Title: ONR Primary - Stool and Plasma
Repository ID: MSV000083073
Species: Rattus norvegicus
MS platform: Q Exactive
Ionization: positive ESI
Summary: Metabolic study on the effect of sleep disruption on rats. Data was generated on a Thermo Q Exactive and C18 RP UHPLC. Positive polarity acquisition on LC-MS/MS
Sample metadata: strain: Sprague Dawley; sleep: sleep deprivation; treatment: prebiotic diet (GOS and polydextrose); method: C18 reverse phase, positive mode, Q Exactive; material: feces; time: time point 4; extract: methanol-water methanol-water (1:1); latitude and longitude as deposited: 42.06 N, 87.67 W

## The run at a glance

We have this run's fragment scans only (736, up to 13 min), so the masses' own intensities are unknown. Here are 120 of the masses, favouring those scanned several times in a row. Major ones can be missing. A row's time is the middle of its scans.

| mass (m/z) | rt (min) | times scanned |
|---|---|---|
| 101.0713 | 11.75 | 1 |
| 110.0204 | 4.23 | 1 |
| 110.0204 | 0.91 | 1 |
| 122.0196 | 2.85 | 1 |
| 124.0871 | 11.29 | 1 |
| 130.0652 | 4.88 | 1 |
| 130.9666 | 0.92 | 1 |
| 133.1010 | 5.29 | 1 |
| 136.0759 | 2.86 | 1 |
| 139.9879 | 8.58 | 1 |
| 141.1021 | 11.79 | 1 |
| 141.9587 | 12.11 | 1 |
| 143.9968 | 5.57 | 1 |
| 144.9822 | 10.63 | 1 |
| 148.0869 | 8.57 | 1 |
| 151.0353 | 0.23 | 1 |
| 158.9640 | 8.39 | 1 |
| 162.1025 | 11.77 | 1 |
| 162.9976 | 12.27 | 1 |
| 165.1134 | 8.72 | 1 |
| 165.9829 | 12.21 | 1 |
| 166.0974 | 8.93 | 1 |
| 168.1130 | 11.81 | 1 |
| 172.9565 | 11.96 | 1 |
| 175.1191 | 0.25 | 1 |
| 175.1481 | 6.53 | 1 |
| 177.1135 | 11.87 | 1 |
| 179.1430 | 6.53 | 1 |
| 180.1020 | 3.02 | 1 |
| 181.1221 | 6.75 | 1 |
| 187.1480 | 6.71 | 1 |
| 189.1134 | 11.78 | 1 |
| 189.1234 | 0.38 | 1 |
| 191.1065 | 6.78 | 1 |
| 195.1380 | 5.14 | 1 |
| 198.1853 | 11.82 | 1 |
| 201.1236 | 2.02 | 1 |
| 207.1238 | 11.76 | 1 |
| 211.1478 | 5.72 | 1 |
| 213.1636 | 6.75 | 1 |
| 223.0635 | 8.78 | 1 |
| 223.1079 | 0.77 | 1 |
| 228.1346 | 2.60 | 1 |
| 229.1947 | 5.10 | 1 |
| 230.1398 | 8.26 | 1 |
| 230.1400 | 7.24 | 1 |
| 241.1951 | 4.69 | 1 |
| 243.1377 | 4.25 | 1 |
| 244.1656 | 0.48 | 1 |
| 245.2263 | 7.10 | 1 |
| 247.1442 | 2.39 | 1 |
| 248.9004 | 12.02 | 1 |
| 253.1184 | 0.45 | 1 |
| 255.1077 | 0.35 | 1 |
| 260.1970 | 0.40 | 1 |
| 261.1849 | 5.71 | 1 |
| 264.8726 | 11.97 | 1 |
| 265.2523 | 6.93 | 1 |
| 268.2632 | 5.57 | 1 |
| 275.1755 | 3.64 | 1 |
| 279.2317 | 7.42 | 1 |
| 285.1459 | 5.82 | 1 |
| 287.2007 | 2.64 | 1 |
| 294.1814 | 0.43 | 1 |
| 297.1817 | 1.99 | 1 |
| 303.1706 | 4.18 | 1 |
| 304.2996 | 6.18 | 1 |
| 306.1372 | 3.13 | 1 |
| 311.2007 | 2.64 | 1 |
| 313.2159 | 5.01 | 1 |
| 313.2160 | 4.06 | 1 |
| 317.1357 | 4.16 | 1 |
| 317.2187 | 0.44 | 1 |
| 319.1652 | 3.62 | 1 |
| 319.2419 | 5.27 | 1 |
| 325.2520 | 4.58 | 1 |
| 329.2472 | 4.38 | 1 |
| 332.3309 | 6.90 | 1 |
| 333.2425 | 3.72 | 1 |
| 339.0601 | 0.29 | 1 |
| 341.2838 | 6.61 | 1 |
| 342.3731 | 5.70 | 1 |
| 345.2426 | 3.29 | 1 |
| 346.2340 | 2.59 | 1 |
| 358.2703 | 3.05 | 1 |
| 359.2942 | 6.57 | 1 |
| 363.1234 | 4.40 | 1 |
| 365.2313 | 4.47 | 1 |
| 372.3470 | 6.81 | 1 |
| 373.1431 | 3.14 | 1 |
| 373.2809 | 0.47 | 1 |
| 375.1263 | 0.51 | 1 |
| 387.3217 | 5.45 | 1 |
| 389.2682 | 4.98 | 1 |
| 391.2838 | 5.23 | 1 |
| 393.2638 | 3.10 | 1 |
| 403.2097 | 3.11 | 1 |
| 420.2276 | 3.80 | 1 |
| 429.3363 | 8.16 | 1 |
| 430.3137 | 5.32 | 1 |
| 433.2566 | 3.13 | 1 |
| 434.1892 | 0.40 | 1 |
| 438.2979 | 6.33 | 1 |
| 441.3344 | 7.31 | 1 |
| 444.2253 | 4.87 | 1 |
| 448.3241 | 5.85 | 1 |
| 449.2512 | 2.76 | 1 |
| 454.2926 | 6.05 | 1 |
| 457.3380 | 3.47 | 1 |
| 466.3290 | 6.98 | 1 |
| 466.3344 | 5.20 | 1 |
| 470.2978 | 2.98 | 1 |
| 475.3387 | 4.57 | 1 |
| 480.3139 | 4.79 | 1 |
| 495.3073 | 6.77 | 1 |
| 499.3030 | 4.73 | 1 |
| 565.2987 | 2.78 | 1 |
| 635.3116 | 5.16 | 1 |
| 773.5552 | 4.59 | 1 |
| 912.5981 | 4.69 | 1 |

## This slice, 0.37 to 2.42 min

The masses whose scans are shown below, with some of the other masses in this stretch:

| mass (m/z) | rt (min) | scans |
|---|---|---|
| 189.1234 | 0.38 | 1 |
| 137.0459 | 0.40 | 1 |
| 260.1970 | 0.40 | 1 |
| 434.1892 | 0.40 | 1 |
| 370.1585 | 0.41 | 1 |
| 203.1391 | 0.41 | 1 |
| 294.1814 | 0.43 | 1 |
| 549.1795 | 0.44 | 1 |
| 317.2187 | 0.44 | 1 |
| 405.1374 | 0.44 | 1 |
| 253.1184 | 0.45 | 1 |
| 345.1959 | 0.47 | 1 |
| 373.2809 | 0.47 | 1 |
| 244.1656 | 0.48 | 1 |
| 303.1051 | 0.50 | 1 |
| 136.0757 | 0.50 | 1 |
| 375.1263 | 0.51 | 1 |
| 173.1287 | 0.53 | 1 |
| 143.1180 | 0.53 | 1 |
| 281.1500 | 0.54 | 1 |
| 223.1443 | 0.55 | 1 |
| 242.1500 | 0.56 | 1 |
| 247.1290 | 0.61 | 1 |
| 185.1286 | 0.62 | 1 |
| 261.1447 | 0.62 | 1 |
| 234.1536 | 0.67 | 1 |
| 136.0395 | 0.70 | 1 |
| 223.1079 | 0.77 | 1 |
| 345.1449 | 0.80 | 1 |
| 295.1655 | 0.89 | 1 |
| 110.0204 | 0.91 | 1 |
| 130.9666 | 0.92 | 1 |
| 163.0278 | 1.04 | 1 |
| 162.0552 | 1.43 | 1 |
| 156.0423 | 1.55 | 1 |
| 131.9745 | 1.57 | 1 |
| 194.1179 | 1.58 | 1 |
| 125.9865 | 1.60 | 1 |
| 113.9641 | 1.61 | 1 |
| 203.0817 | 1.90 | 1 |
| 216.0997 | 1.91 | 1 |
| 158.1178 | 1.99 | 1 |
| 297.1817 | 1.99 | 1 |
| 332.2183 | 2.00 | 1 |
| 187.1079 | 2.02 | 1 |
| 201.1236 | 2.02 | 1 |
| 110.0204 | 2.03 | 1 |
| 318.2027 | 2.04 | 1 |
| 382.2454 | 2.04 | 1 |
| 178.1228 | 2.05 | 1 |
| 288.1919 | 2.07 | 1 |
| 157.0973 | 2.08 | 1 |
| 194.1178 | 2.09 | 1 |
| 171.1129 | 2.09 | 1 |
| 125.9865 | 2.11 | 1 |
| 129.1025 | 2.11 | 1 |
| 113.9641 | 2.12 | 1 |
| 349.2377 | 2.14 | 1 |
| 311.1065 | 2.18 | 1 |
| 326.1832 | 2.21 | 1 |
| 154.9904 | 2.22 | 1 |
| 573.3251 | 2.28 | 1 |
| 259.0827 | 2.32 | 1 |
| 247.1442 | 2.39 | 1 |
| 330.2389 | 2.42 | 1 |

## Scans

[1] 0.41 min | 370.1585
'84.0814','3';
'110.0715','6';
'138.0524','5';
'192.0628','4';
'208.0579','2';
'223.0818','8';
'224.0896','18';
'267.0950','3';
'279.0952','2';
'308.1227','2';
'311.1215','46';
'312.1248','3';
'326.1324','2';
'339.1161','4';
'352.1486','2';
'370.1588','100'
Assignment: Tentative composition C14H25N3NaO7+. Another ion of the same compound would help confirm this. (p = 0.68).
Peaks:
84.0814 C5H10N+
110.0715 C5H8N3+
138.0524 C5H9NNaO2+
223.0818 C8H15O7+ (C6H10N3Na lost)
224.0896 C9H15NNaO4+ (C5H10N2O3 lost)
267.0950 C10H16N2NaO5+ (C4H9NO2 lost)
279.0952 C11H16N2NaO5+ (C3H9NO2 lost)
308.1227 C12H19N3NaO5+ (C2H6O2 lost)
311.1215 C12H20N2NaO6+ (C2H5NO lost)
326.1324 C12H21N3NaO6+ (C2H4O lost)
339.1161 C13H20N2NaO7+ (CH5N lost)
352.1486 C14H23N3NaO6+ (H2O lost)
370.1588 C14H25N3NaO7+ precursor

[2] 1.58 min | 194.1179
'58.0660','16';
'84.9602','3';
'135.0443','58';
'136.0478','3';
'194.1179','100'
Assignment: [M]+ of C11H16NO2; best candidate, uncertain: (4-carboxyphenyl)methyl-trimethylazanium, C[N+](C)(C)Cc1ccc(C(=O)O)cc1. (p = 0.57).
Peaks:
58.0660 C3H8N+ (C8H8O2 lost)
135.0443 C8H7O2+ (C3H9N lost)
194.1179 C11H16NO2+ precursor
Ranked candidates for C11H16NO2 [M]+:
(4-carboxyphenyl)methyl-trimethylazanium, C[N+](C)(C)Cc1ccc(C(=O)O)cc1 (57%)
(3-carboxyphenyl)methyl-trimethylazanium, C[N+](C)(C)Cc1cccc(C(=O)O)c1 (6%)
something else (37%)

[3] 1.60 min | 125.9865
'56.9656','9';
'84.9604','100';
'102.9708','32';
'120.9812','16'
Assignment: Probably not a sample metabolite as such: calcium adduct ion, CaC3H4NO2+. (p = 0.65)

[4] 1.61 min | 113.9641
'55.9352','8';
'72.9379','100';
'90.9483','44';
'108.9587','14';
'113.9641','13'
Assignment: Reads as inorganic or metal-containing ion. (p = 0.80)

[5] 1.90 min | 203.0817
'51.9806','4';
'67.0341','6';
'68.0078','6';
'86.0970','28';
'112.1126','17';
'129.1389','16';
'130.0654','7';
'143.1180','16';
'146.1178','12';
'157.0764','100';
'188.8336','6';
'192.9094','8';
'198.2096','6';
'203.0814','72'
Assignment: C11H11N2O2+; most likely C11H10N2O2 as [M+H]+. No structure assigned. (p = 0.87).
Peaks:
130.0654 C9H8N+ (C2H3NO2 lost)
157.0764 C10H9N2+ (CH2O2 lost)
203.0814 C11H11N2O2+ precursor

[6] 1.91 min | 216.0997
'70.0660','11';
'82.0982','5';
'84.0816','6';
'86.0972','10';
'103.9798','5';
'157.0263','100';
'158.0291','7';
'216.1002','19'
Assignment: C11H15NNaO2+; most likely C11H15NO2 as [M+Na]+. No structure assigned. This scan alone may not settle the call. (p = 0.71).
Peaks:
70.0660 C4H8N+ (C7H7NaO2 lost)
84.0816 C5H10N+ (C6H5NaO2 lost)
86.0972 C5H12N+ (C6H3NaO2 lost)
157.0263 C8H6NaO2+ (C3H9N lost)
216.1002 C11H15NNaO2+ precursor

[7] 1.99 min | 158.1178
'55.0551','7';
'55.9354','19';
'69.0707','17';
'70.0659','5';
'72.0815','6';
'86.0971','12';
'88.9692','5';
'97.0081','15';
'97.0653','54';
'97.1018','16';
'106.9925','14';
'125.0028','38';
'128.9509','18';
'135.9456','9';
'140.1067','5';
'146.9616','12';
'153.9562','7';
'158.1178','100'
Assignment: Composition C8H16NO2+; not identified further. This scan alone may not settle the call.

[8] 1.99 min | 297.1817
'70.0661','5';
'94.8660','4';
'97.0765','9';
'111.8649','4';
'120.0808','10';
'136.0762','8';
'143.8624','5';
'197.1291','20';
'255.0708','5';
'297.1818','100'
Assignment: Tentative composition C15H25N2O4+. This scan alone may not settle the call. (p = 0.77).
Peaks:
70.0661 C4H8N+
97.0765 C5H9N2+
120.0808 C8H10N+ (C7H15NO4 lost)
136.0762 C8H10NO+ (C7H15NO3 lost)
197.1291 C10H17N2O2+ (C5H8O2 lost)
297.1818 C15H25N2O4+ precursor

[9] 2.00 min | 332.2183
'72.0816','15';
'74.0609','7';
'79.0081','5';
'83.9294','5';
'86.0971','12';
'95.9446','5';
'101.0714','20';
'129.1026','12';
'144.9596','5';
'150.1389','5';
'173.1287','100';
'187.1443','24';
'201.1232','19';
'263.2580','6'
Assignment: C15H30N3O5+; most likely C15H29N3O5 as [M+H]+. No structure assigned. (p = 0.97).
Peaks:
72.0816 C4H10N+
74.0609 C3H8NO+
86.0971 C5H12N+
101.0714 C4H9N2O+
129.1026 C6H13N2O+
173.1287 C8H17N2O2+ (C7H13NO3 lost)
187.1443 C9H19N2O2+ (C6H11NO3 lost)
201.1232 C9H17N2O3+ (C6H13NO2 lost)
Ranked candidates for C15H29N3O5 [M+H]+:
Thr-Val-Leu, CC(C)CC(NC(=O)C(NC(=O)C(N)C(C)O)C(C)C)C(=O)O (21%)
Thr-Val-Ile, CCC(C)C(NC(=O)C(NC(=O)C(N)C(C)O)C(C)C)C(=O)O (9%)
something else (70%)

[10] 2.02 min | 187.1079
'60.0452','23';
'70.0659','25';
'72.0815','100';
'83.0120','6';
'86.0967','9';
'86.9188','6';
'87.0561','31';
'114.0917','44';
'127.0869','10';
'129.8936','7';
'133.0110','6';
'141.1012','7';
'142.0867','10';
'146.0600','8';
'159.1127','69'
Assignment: Composition C8H15N2O3+; not identified further. (p = 1.00). Likely class: Carboxylic acids and derivatives.
Peaks:
60.0452 C2H6NO+ (C6H9NO2 lost)
70.0659 C4H8N+ (C4H7NO3 lost)
72.0815 C4H10N+ (C4H5NO3 lost)
86.0967 C5H12N+ (C3H3NO3 lost)
87.0561 C3H7N2O+ (C5H8O2 lost)
114.0917 C6H12NO+ (C2H3NO2 lost)
127.0869 C6H11N2O+ (C2H4O2 lost)
142.0867 C7H12NO2+ (CH3NO lost)
159.1127 C7H15N2O2+ (CO lost)

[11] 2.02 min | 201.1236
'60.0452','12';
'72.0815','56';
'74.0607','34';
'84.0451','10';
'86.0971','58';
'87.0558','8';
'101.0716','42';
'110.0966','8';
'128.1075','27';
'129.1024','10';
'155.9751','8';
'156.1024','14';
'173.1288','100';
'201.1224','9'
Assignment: Composition C9H17N2O3+; not identified further. (p = 0.99). Likely class: Carboxylic acids and derivatives.
Peaks:
60.0452 C2H6NO+ (C7H11NO2 lost)
72.0815 C4H10N+ (C5H7NO3 lost)
74.0607 C3H8NO+ (C6H9NO2 lost)
84.0451 C4H6NO+ (C5H11NO2 lost)
86.0971 C5H12N+ (C4H5NO3 lost)
87.0558 C3H7N2O+ (C6H10O2 lost)
101.0716 C4H9N2O+ (C5H8O2 lost)
110.0966 C7H12N+ (C2H5NO3 lost)
128.1075 C7H14NO+ (C2H3NO2 lost)
129.1024 C6H13N2O+ (C3H4O2 lost)
156.1024 C8H14NO2+ (CH3NO lost)
173.1288 C8H17N2O2+ (CO lost)
201.1224 C9H17N2O3+ precursor

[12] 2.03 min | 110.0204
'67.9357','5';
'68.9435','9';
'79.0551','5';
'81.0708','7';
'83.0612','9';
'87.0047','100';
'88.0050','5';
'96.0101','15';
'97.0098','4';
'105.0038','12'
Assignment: Reads as inorganic or metal-containing ion. This scan alone may not settle the call. (p = 0.90)

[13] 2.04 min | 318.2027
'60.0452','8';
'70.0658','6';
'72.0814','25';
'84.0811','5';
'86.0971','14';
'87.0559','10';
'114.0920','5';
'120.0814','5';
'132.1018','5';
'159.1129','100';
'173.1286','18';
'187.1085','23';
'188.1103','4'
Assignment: C14H28N3O5+; most likely C14H27N3O5 as [M+H]+. No structure assigned. (p = 0.99). Likely class: Carboxylic acids and derivatives.
Peaks:
60.0452 C2H6NO+
70.0658 C4H8N+
72.0814 C4H10N+
84.0811 C5H10N+
86.0971 C5H12N+
87.0559 C3H7N2O+
114.0920 C6H12NO+
120.0814 C8H10N+
132.1018 C6H14NO2+ (C8H14N2O3 lost)
159.1129 C7H15N2O2+ (C7H13NO3 lost)
173.1286 C8H17N2O2+ (C6H11NO3 lost)
187.1085 C8H15N2O3+ (C6H13NO2 lost)
Ranked candidates for C14H27N3O5 [M+H]+:
Ser-Val-Ile, CCC(C)C(NC(=O)C(NC(=O)C(N)CO)C(C)C)C(=O)O (20%)
Ser-Val-Leu, CC(C)CC(NC(=O)C(NC(=O)C(N)CO)C(C)C)C(=O)O (15%)
Ser-Leu-Val, CC(C)CC(NC(=O)C(N)CO)C(=O)NC(C(=O)O)C(C)C (7%)
something else (58%)

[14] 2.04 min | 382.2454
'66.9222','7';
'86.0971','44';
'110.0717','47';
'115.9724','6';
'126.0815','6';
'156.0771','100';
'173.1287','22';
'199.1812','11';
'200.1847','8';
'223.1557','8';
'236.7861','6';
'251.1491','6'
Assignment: Tentatively CCC(C)C(NC(=O)C(Cc1cnc[nH]1)NC(=O)C(N)CC(C)C)C(=O)O or a related isomer (C18H31N5O4, [M+H]+). (p = 0.51). Likely class: Polypeptides. This scan alone may not settle the call.
Peaks:
86.0971 C5H12N+
110.0717 C5H8N3+
156.0771 C6H10N3O2+
173.1287 C8H17N2O2+
199.1812 C11H23N2O+ (C7H9N3O3 lost)
223.1557 C11H19N4O+ (C7H13NO3 lost)

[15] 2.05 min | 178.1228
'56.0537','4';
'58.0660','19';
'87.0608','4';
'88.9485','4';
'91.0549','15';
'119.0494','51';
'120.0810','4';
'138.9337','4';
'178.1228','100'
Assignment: Composition C11H16NO+; not identified further. (p = 1.00).
Peaks:
58.0660 C3H8N+ (C8H8O lost)
91.0549 C7H7+ (C4H9NO lost)
119.0494 C8H7O+ (C3H9N lost)
120.0810 C8H10N+ (C3H6O lost)
178.1228 C11H16NO+ precursor
Ranked candidates for C11H16NO [M]+:
(3-formylphenyl)methyl-trimethylazanium, C[N+](C)(C)Cc1cccc(C=O)c1 (34%)
(2-formylphenyl)methyl-trimethylazanium, C[N+](C)(C)Cc1ccccc1C=O (27%)
trimethyl(phenacyl)azanium, C[N+](C)(C)CC(=O)c1ccccc1 (16%)
(4-formylphenyl)methyl-trimethylazanium, C[N+](C)(C)Cc1ccc(C=O)cc1 (4%)
something else (19%)

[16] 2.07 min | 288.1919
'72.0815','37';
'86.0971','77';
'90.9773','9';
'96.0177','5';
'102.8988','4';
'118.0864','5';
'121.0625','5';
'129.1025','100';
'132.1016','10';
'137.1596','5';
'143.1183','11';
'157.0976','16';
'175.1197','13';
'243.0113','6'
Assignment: C13H26N3O4+; most likely C13H25N3O4 as [M+H]+. No structure assigned. (p = 0.97). Likely class: Carboxylic acids and derivatives.
Peaks:
72.0815 C4H10N+
86.0971 C5H12N+
118.0864 C5H12NO2+ (C8H14N2O2 lost)
129.1025 C6H13N2O+ (C7H13NO3 lost)
132.1016 C6H14NO2+ (C7H12N2O2 lost)
143.1183 C7H15N2O+ (C6H11NO3 lost)
157.0976 C7H13N2O2+ (C6H13NO2 lost)
Ranked candidates for C13H25N3O4 [M+H]+:
Gly-Val-Leu, CC(C)CC(NC(=O)C(NC(=O)CN)C(C)C)C(=O)O (32%)
Gly-Val-Ile, CCC(C)C(NC(=O)C(NC(=O)CN)C(C)C)C(=O)O (7%)
something else (61%)

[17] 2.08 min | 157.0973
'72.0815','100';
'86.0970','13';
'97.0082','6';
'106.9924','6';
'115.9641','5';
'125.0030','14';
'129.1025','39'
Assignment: Composition C7H13N2O2+; not identified further. (p = 1.00).
Peaks:
72.0815 C4H10N+ (C3H3NO2 lost)
86.0970 C5H12N+ (C2HNO2 lost)
129.1025 C6H13N2O+ (CO lost)

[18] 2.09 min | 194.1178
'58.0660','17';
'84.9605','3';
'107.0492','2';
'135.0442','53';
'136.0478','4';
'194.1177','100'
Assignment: [M]+ of C11H16NO2; best candidate, uncertain: (4-carboxyphenyl)methyl-trimethylazanium, C[N+](C)(C)Cc1ccc(C(=O)O)cc1. (p = 0.57).
Peaks:
58.0660 C3H8N+ (C8H8O2 lost)
107.0492 C7H7O+ (C4H9NO lost)
135.0442 C8H7O2+ (C3H9N lost)
194.1177 C11H16NO2+ precursor
Ranked candidates for C11H16NO2 [M]+:
(4-carboxyphenyl)methyl-trimethylazanium, C[N+](C)(C)Cc1ccc(C(=O)O)cc1 (57%)
(3-carboxyphenyl)methyl-trimethylazanium, C[N+](C)(C)Cc1cccc(C(=O)O)c1 (6%)
something else (37%)

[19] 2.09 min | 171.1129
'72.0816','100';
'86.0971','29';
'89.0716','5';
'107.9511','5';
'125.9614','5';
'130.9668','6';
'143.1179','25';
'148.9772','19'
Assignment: C8H15N2O2+; most likely C8H14N2O2 as [M+H]+. No structure assigned. (p = 0.72).
Peaks:
72.0816 C4H10N+ (C4H5NO2 lost)
86.0971 C5H12N+ (C3H3NO2 lost)
89.0716 C3H9N2O+ (C5H6O lost)
143.1179 C7H15N2O+ (CO lost)
Ranked candidates for C8H14N2O2 [M+H]+:
2-methyl-5-propan-2-yl-2,5-dihydropyrazine-3,6-diol, CC1N=C(O)C(C(C)C)N=C1O (10%)
3-(2-methylpropyl)piperazine-2,5-dione, CC(C)CC1NC(=O)CNC1=O (4%)
something else (86%)

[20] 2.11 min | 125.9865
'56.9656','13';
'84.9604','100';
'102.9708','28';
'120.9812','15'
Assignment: Probably not a sample metabolite as such: calcium adduct ion, CaC3H4NO2+. (p = 0.65)

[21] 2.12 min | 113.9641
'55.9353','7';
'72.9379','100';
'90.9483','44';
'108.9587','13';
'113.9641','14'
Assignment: Reads as inorganic or metal-containing ion. (p = 0.80)

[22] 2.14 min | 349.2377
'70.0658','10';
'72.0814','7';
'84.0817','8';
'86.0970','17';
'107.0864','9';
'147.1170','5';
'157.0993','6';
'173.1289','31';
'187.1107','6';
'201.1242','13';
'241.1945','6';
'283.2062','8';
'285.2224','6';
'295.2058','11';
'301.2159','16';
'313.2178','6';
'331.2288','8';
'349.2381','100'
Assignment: Losses from the precursor: H2O to 331.2288, 2 H2O to 313.2178, 3 H2O to 295.2058, CH2O2 + H2O to 285.2224. By mass alone: 173.1289 C8H17N2O2+, 147.1170 C11H15+, 107.0864 C8H11+, 86.0970 C5H12N+, 72.0814 C4H10N+, 70.0658 C4H8N+.

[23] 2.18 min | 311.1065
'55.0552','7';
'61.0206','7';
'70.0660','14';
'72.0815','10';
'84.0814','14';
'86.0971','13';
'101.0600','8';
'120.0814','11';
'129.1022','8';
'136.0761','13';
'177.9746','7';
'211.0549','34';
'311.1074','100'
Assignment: By mass alone: 136.0761 C8H10NO+, 120.0814 C8H10N+, 101.0600 C5H9O2+, 86.0971 C5H12N+, 84.0814 C5H10N+, 72.0815 C4H10N+, 70.0660 C4H8N+. Formula candidates: C14H19N2O4S+, score 0.12.

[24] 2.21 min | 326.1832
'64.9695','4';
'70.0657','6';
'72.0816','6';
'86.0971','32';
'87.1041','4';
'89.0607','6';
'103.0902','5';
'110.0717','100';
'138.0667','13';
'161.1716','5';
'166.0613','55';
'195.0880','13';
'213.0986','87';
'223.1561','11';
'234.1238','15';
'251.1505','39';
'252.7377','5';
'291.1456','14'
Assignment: C14H24N5O4+; most likely C14H23N5O4 as [M+H]+. No structure assigned. (p = 0.72).
Peaks:
70.0657 C4H8N+
72.0816 C4H10N+
86.0971 C5H12N+
110.0717 C5H8N3+
138.0667 C6H8N3O+ (C8H16N2O3 lost)
166.0613 C7H8N3O2+ (C7H16N2O2 lost)
195.0880 C8H11N4O2+ (C6H13NO2 lost)
213.0986 C8H13N4O3+ (C6H11NO lost)
223.1561 C11H19N4O+ (C3H5NO3 lost)
234.1238 C12H16N3O2+ (C2H8N2O2 lost)
251.1505 C12H19N4O2+ (C2H5NO2 lost)
291.1456 C14H19N4O3+ (H2O + NH3 lost)
Ranked candidates for C14H23N5O4 [M+H]+:
CC(C)CC(N)C(=O)NC(Cc1cnc[nH]1)C(=O)NCC(=O)O (12%)
CCC(C)C(N)C(=O)NC(Cc1cnc[nH]1)C(=O)NCC(=O)O (12%)
something else (76%)

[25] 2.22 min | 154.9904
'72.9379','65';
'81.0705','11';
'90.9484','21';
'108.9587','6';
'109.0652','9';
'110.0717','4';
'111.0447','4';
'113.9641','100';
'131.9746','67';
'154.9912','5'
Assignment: Reads as inorganic or metal-containing ion. (p = 0.80)

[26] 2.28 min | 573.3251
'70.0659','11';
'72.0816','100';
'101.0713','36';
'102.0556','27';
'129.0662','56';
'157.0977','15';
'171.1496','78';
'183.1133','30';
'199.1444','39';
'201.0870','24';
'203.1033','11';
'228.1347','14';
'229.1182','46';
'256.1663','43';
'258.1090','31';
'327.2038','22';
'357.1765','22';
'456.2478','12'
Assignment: C25H45N6O9+; most likely C25H44N6O9 as [M+H]+. No structure assigned. (p = 0.97). Likely class: Carboxylic acids and derivatives.
Peaks:
70.0659 C4H8N+
72.0816 C4H10N+
101.0713 C4H9N2O+
102.0556 C4H8NO2+
129.0662 C5H9N2O2+
157.0977 C7H13N2O2+
171.1496 C9H19N2O+
183.1133 C9H15N2O2+
199.1444 C10H19N2O2+
201.0870 C8H13N2O4+
203.1033 C8H15N2O4+
228.1347 C10H18N3O3+
229.1182 C10H17N2O4+
256.1663 C12H22N3O3+
258.1090 C10H16N3O5+
327.2038 C15H27N4O4+
357.1765 C15H25N4O6+

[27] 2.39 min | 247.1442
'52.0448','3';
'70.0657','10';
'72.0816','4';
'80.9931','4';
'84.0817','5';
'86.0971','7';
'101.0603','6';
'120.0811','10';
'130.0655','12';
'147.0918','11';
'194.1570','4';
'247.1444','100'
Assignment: Tentative composition C14H19N2O2+. (p = 0.82).
Peaks:
70.0657 C4H8N+ (C10H11NO2 lost)
72.0816 C4H10N+ (C10H9NO2 lost)
84.0817 C5H10N+ (C9H9NO2 lost)
86.0971 C5H12N+ (C9H7NO2 lost)
101.0603 C5H9O2+ (C9H10N2 lost)
120.0811 C8H10N+ (C6H9NO2 lost)
130.0655 C9H8N+ (C5H11NO2 lost)
147.0918 C9H11N2+ (C5H8O2 lost)
247.1444 C14H19N2O2+ precursor

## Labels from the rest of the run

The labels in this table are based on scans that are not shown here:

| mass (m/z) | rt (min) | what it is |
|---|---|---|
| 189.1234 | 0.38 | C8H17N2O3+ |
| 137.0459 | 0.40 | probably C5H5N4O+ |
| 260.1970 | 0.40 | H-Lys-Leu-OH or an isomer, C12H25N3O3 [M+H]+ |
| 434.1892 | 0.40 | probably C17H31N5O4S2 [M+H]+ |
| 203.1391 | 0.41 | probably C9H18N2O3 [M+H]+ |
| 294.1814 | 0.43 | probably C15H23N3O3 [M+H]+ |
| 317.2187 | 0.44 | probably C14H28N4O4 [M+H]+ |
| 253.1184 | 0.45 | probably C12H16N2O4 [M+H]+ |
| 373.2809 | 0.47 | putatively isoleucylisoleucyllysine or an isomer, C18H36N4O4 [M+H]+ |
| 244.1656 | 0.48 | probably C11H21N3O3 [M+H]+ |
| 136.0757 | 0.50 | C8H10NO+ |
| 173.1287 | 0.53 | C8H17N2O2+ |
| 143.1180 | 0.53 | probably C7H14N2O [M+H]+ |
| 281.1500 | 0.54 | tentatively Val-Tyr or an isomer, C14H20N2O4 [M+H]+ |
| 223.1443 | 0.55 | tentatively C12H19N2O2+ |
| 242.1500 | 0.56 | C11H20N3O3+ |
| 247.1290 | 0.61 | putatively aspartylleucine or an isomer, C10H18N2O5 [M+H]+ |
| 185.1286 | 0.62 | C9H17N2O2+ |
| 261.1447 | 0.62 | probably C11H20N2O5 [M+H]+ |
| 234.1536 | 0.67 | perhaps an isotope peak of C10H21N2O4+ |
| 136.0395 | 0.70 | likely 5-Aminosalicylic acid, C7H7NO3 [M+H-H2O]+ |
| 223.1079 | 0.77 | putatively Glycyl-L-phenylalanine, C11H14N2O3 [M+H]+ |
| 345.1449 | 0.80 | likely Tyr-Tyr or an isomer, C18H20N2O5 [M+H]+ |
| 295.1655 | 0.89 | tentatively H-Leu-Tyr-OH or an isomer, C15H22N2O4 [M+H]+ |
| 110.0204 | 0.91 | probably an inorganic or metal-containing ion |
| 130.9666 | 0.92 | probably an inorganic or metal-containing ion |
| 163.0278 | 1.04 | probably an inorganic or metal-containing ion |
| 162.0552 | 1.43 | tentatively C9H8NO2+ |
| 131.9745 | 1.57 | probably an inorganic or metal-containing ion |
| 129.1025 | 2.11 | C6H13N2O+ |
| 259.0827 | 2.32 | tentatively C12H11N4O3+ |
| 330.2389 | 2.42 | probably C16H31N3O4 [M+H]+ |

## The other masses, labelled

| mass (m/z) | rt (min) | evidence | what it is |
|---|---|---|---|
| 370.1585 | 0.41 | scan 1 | tentatively C14H25N3NaO7+ |
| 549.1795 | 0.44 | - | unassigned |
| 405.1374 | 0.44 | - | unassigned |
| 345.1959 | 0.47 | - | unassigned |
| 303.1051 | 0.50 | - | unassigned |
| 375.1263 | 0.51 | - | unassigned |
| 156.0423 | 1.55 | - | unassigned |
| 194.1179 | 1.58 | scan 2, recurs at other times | tentatively (4-carboxyphenyl)methyl-trimethylazanium, C11H16NO2 [M]+, usually a lab contaminant (perhaps background, or a peak's tail) |
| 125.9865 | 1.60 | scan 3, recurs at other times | probably a calcium adduct ion (perhaps background, or a peak's tail) |
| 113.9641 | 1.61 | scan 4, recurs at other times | probably an inorganic or metal-containing ion (perhaps background, or a peak's tail) |
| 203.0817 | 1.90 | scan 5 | probably C11H10N2O2 [M+H]+ |
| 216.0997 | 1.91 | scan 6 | probably C11H15NO2 [M+Na]+ |
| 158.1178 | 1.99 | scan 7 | probably C8H16NO2+ |
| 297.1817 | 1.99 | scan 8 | tentatively C15H25N2O4+ |
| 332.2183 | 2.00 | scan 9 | probably C15H29N3O5 [M+H]+ |
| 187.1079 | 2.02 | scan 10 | C8H15N2O3+ |
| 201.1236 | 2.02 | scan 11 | C9H17N2O3+ |
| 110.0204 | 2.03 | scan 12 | probably an inorganic or metal-containing ion |
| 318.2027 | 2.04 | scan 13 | probably C14H27N3O5 [M+H]+ |
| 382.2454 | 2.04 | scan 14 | tentatively CCC(C)C(NC(=O)C(Cc1cnc[nH]1)NC(=O)C(N)CC(C)C)C(=O)O or an isomer, C18H31N5O4 [M+H]+ |
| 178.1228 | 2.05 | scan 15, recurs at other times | C11H16NO+ (perhaps background, or a peak's tail) |
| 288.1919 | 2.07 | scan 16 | probably C13H25N3O4 [M+H]+ |
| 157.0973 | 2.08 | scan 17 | C7H13N2O2+ |
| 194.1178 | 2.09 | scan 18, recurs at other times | tentatively (4-carboxyphenyl)methyl-trimethylazanium, C11H16NO2 [M]+, usually a lab contaminant (perhaps background, or a peak's tail) |
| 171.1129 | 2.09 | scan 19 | probably C8H14N2O2 [M+H]+ |
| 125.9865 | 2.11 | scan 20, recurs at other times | probably a calcium adduct ion (perhaps background, or a peak's tail) |
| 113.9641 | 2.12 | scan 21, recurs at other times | probably an inorganic or metal-containing ion (perhaps background, or a peak's tail) |
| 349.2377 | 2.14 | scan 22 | unassigned |
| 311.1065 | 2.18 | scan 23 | unassigned |
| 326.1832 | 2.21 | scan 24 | probably C14H23N5O4 [M+H]+ |
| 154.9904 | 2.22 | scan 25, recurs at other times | probably an inorganic or metal-containing ion (perhaps background, or a peak's tail) |
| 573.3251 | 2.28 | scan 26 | probably C25H44N6O9 [M+H]+ |
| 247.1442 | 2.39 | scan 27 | tentatively C14H19N2O2+ |